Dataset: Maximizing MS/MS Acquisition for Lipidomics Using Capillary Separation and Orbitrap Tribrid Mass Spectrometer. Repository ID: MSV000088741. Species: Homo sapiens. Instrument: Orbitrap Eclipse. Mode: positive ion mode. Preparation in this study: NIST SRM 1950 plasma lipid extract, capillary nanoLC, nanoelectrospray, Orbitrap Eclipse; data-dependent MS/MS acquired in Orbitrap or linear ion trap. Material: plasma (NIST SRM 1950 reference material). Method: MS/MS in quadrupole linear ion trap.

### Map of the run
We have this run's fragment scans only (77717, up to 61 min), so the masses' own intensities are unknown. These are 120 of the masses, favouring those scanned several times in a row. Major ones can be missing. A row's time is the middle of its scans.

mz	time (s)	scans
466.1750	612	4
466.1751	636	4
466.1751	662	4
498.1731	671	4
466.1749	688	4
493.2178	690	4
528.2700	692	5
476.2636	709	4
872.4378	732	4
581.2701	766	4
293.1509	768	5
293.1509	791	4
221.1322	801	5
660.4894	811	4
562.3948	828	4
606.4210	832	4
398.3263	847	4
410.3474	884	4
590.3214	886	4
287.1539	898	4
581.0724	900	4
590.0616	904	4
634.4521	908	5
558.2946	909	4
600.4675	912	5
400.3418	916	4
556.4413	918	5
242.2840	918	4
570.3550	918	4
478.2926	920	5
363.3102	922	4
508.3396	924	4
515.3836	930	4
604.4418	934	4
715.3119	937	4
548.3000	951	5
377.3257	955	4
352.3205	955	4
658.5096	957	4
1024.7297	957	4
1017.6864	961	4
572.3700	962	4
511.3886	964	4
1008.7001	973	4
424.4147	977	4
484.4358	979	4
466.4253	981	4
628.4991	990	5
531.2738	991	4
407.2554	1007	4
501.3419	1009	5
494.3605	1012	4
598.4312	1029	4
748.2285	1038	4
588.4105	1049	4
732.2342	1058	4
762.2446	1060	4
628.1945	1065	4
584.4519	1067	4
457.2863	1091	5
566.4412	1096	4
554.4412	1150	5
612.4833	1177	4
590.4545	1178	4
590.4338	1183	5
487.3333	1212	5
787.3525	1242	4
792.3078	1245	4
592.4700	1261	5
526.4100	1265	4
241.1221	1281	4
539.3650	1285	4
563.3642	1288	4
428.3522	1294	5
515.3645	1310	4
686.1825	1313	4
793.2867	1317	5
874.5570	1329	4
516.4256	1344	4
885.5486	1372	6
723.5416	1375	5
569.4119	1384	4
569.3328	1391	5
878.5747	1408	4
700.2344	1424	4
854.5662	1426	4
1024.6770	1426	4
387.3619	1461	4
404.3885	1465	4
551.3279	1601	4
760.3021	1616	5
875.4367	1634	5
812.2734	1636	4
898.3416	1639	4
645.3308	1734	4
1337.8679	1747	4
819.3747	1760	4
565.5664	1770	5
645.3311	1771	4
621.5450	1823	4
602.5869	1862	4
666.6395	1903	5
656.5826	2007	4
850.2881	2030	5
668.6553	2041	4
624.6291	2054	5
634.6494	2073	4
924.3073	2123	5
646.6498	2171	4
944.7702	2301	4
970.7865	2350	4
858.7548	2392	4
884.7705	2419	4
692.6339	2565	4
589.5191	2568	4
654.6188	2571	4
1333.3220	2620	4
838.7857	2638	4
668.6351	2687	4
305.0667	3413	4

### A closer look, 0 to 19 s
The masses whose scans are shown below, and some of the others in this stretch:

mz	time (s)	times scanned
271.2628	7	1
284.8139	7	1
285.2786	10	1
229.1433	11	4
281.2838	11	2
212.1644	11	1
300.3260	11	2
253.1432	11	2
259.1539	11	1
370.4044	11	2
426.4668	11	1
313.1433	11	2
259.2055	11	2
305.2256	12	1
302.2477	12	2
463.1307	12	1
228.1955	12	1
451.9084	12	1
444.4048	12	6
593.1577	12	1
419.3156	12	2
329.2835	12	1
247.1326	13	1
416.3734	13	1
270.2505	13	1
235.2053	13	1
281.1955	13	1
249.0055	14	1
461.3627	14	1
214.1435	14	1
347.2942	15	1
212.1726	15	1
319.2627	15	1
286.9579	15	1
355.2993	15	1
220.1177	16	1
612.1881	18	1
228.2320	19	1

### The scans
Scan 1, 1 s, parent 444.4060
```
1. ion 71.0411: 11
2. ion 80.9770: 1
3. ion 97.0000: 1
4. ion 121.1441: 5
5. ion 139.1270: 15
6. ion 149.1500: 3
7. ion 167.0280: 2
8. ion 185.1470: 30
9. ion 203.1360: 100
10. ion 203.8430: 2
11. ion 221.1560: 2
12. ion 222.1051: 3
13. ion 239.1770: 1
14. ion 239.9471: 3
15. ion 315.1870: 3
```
Ion formula probably C26H54NO4+. This scan alone may not settle the call. Some main peaks are unassigned, so the spectrum may be mixed.

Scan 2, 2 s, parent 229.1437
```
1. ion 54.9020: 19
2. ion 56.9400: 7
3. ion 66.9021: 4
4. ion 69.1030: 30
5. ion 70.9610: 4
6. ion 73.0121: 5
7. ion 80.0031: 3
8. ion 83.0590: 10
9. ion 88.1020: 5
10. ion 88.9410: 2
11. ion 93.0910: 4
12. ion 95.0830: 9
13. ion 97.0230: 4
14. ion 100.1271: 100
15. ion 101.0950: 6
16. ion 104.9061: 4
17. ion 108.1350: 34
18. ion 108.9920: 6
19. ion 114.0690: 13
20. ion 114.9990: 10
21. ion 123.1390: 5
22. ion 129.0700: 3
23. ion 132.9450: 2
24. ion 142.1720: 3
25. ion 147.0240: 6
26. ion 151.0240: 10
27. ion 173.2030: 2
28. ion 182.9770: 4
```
Ion formula probably C12H21O4+. This ion alone may not settle the call. Some main peaks are unassigned, so the spectrum may be mixed.

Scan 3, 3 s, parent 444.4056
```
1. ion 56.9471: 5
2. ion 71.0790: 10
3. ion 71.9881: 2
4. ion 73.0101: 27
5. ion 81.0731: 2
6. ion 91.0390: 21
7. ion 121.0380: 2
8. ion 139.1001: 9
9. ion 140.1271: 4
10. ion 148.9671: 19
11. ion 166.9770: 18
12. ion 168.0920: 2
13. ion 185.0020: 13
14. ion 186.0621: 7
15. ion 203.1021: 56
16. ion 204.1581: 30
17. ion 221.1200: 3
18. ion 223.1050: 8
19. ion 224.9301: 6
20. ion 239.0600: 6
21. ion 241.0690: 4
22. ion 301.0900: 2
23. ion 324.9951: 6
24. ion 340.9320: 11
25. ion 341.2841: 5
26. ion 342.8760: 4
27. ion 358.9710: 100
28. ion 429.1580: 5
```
Ion formula probably C26H54NO4+. This scan alone may not settle the call. Some main peaks are unassigned, so the spectrum may be mixed.

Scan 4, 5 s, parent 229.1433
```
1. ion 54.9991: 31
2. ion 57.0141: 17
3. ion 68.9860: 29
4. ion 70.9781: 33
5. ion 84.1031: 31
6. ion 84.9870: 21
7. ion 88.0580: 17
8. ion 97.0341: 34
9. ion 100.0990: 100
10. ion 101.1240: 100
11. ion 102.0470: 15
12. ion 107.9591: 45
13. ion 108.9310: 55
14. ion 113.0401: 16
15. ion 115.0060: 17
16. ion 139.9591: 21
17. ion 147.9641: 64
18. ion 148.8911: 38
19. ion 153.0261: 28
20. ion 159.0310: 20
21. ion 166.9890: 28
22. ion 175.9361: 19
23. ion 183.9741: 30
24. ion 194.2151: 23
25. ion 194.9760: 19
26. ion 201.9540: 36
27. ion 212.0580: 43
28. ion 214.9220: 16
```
Ion formula probably C12H21O4+. This ion alone may not settle the call. Some main peaks are unassigned, so the spectrum may be mixed.

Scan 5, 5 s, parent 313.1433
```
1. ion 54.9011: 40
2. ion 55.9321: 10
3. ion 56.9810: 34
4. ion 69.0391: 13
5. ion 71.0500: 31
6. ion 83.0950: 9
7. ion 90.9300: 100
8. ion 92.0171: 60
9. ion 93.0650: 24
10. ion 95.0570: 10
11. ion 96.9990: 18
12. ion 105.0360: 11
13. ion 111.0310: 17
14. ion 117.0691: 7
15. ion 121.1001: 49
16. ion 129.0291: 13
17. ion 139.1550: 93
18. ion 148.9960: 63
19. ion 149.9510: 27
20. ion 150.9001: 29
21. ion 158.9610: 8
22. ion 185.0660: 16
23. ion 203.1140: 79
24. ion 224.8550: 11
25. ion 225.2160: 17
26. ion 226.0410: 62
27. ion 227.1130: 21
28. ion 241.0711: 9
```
Ion formula probably C19H21O4+. This scan alone may not settle the call. Some main peaks are unassigned, so the spectrum may be mixed.

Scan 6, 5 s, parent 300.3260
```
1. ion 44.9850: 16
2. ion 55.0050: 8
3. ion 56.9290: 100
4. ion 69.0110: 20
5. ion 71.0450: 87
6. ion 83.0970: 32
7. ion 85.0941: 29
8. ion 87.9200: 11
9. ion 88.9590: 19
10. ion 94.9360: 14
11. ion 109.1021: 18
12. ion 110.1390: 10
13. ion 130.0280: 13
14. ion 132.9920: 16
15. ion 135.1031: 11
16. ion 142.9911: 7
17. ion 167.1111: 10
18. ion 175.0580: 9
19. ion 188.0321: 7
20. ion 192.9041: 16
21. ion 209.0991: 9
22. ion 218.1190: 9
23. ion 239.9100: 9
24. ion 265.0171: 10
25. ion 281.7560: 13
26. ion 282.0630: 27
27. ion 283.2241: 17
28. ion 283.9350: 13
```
Ion formula probably C19H42NO+. This scan alone may not settle the call. Some main peaks are unassigned, so the spectrum may be mixed.

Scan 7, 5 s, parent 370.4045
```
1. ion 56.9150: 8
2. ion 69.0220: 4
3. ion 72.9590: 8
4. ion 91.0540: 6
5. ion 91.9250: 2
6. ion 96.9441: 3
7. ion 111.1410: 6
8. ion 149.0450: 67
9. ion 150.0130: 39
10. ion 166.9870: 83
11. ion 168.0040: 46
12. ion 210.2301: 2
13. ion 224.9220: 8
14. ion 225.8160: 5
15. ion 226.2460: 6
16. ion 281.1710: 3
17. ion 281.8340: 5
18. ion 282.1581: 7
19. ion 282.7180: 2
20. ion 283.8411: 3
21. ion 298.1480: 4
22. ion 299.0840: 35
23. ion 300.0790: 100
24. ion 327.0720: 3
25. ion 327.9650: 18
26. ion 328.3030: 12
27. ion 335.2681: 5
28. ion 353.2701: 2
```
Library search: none. No formula scored well.

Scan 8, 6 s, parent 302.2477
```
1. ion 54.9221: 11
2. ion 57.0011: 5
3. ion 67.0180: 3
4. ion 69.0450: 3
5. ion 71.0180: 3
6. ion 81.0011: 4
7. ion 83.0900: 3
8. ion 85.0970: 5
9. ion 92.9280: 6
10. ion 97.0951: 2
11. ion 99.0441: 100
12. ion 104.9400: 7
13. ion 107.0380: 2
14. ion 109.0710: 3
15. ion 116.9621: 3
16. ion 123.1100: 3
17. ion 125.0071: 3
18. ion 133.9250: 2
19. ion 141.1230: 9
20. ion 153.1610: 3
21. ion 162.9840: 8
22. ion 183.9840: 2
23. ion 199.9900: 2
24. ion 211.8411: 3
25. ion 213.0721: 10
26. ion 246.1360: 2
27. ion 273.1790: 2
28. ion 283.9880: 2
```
Ion formula probably C20H32NO+. Some main peaks are unassigned, so the spectrum may be mixed.

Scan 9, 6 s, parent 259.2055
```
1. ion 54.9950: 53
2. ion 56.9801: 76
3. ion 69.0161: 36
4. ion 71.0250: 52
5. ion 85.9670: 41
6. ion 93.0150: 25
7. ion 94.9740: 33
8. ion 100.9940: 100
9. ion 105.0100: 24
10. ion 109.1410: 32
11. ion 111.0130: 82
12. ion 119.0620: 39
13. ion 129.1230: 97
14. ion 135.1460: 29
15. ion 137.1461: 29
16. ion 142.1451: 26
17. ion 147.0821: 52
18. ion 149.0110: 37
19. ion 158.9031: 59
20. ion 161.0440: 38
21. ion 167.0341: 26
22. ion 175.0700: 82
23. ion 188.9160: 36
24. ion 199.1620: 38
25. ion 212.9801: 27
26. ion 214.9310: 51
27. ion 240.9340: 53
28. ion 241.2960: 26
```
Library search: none. No formula scored well.

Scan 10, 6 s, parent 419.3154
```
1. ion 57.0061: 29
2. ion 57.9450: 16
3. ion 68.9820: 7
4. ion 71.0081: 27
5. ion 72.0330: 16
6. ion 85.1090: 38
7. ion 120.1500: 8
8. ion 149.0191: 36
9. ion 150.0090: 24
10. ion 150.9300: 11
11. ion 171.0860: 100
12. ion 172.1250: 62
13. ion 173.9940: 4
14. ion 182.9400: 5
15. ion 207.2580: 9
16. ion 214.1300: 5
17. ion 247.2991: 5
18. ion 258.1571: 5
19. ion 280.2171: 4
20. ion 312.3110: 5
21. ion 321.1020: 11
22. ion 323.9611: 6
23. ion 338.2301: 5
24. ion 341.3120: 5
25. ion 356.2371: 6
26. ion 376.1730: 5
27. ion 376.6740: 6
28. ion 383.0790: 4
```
Ion formula probably C26H43O4+. Some main peaks are unassigned, so the spectrum may be mixed.

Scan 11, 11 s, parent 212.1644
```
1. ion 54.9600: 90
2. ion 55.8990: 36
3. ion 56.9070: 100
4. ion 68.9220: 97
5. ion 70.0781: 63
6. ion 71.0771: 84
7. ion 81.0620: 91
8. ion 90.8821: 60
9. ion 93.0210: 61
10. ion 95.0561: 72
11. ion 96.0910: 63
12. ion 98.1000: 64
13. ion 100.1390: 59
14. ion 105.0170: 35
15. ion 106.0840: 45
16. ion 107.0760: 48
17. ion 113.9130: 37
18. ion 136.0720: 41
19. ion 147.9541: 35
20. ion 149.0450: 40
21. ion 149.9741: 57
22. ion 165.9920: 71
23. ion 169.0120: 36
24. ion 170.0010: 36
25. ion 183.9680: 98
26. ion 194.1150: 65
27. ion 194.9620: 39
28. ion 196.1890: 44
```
Ion formula probably C12H22NO2+. Some main peaks are unassigned, so the spectrum may be mixed.

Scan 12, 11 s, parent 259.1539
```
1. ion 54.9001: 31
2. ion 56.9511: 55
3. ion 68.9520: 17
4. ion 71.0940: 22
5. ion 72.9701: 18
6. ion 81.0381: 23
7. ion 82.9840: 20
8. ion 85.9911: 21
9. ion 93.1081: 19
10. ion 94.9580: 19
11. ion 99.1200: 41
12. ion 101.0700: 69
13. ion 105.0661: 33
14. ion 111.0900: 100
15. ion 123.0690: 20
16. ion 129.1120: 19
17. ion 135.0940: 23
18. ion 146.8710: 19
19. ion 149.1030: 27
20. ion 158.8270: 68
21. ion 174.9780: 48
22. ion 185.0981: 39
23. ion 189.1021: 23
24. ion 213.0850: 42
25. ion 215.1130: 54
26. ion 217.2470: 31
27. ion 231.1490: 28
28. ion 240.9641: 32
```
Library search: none. No formula scored well.

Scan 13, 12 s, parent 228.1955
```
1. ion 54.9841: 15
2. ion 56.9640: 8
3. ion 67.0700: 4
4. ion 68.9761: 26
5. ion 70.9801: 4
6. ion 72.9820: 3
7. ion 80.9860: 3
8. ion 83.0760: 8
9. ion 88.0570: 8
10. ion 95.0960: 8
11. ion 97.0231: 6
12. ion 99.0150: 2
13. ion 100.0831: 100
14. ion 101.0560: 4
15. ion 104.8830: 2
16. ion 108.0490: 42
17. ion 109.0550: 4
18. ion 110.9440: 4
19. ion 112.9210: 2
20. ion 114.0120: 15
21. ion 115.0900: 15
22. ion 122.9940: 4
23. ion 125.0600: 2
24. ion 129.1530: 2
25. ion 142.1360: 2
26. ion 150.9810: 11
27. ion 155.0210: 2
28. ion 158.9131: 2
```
Ion formula probably C13H26NO2+. Some main peaks are unassigned, so the spectrum may be mixed.

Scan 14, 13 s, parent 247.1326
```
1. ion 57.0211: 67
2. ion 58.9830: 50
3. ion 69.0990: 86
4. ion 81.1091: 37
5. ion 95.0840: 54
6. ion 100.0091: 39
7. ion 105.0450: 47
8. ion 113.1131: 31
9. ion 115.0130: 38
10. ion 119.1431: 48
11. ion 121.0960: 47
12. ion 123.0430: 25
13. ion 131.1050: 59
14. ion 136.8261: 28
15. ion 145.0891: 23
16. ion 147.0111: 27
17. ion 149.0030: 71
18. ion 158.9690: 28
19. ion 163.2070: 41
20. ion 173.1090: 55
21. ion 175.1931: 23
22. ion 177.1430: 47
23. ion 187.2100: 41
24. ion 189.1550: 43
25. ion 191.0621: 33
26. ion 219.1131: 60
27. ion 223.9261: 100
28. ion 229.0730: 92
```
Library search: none. No formula scored well.

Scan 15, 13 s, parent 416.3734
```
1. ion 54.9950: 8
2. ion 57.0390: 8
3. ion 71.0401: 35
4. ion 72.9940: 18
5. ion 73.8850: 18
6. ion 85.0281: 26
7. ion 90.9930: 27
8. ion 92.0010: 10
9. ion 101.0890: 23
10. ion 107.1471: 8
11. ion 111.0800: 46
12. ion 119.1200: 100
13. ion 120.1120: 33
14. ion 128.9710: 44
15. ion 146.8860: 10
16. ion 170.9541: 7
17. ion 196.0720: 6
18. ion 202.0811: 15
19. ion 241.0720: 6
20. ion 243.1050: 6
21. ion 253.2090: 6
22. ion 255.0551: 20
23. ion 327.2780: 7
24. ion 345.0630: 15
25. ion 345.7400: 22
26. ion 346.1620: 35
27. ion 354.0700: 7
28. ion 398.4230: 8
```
Ion formula probably C24H50NO4+. Some main peaks are unassigned, so the spectrum may be mixed.

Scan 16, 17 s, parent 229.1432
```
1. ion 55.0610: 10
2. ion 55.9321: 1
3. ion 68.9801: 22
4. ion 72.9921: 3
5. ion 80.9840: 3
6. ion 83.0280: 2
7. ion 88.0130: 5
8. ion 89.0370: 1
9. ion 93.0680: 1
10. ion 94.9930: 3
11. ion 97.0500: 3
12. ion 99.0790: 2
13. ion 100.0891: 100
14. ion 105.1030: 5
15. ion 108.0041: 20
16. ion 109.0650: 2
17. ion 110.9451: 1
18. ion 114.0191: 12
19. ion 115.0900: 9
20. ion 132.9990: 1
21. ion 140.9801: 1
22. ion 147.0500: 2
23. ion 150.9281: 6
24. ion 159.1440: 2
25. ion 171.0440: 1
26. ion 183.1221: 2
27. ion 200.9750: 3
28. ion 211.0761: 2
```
Ion formula probably C12H21O4+. This ion alone may not settle the call.

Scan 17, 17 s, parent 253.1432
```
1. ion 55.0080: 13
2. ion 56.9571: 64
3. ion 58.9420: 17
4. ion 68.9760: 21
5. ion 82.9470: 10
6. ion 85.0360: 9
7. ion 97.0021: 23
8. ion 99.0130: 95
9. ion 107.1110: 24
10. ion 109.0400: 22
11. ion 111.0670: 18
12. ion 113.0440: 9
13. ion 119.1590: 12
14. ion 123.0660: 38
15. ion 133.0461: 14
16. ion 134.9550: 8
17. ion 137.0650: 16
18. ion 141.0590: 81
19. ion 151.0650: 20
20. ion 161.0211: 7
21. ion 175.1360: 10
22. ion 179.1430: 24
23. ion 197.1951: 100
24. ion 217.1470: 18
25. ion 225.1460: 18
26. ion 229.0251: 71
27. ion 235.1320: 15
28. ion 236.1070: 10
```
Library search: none. No formula scored well. Neutral losses: H2O to 235.1320, C2H2O3 to 179.1430.

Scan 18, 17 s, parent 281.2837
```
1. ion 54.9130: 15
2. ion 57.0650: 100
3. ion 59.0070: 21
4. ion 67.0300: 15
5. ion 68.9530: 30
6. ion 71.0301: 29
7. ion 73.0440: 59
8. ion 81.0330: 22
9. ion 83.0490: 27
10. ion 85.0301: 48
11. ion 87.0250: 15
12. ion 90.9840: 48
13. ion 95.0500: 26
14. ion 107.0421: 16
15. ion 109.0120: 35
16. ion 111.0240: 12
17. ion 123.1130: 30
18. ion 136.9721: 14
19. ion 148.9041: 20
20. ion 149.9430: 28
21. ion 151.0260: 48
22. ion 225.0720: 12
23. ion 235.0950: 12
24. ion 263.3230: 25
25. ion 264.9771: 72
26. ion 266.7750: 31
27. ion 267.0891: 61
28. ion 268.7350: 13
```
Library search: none. No formula scored well.

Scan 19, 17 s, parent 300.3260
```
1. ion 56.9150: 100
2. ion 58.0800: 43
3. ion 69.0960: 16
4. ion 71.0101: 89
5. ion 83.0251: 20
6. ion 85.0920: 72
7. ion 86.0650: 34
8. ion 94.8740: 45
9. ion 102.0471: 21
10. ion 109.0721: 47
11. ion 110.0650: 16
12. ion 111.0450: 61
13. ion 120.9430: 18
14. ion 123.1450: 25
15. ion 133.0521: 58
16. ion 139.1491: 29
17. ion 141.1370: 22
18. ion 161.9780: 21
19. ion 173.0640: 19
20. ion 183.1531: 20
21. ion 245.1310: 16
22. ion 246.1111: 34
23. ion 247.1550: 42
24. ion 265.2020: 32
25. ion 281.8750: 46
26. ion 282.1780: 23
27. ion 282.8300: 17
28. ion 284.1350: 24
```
Ion formula probably C19H42NO+. This scan alone may not settle the call. Some main peaks are unassigned, so the spectrum may be mixed.

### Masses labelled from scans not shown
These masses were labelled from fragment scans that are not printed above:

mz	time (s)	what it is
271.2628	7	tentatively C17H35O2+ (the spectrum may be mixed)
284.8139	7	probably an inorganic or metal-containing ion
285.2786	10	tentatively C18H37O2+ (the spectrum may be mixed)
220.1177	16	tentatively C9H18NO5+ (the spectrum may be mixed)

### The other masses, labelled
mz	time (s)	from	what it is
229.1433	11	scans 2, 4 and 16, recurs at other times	tentatively C12H21O4+ (the spectrum may be mixed) (perhaps background, or a peak's tail)
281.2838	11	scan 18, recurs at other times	not assigned (perhaps background, or a peak's tail)
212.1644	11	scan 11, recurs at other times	tentatively C12H22NO2+ (the spectrum may be mixed) (perhaps background, or a peak's tail)
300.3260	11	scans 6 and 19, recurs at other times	tentatively C19H42NO+ (the spectrum may be mixed) (perhaps background, or a peak's tail)
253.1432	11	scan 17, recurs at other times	not assigned (perhaps background, or a peak's tail)
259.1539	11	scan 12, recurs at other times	not assigned (perhaps background, or a peak's tail)
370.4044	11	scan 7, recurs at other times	not assigned (perhaps background, or a peak's tail)
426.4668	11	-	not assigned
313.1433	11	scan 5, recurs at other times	tentatively C19H21O4+ (the spectrum may be mixed) (perhaps background, or a peak's tail)
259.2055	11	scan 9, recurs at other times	not assigned (perhaps background, or a peak's tail)
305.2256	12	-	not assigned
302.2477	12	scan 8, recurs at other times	tentatively C20H32NO+ (the spectrum may be mixed) (perhaps background, or a peak's tail)
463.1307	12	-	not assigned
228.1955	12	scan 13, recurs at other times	tentatively C13H26NO2+ (the spectrum may be mixed) (perhaps background, or a peak's tail)
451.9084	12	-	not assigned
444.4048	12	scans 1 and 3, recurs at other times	tentatively C26H54NO4+ (the spectrum may be mixed) (perhaps background, or a peak's tail)
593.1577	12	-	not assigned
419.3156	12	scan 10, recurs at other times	tentatively C26H43O4+ (the spectrum may be mixed) (perhaps background, or a peak's tail)
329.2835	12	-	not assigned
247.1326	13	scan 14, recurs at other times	not assigned (perhaps background, or a peak's tail)
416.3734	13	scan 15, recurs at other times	tentatively C24H50NO4+ (the spectrum may be mixed) (perhaps background, or a peak's tail)
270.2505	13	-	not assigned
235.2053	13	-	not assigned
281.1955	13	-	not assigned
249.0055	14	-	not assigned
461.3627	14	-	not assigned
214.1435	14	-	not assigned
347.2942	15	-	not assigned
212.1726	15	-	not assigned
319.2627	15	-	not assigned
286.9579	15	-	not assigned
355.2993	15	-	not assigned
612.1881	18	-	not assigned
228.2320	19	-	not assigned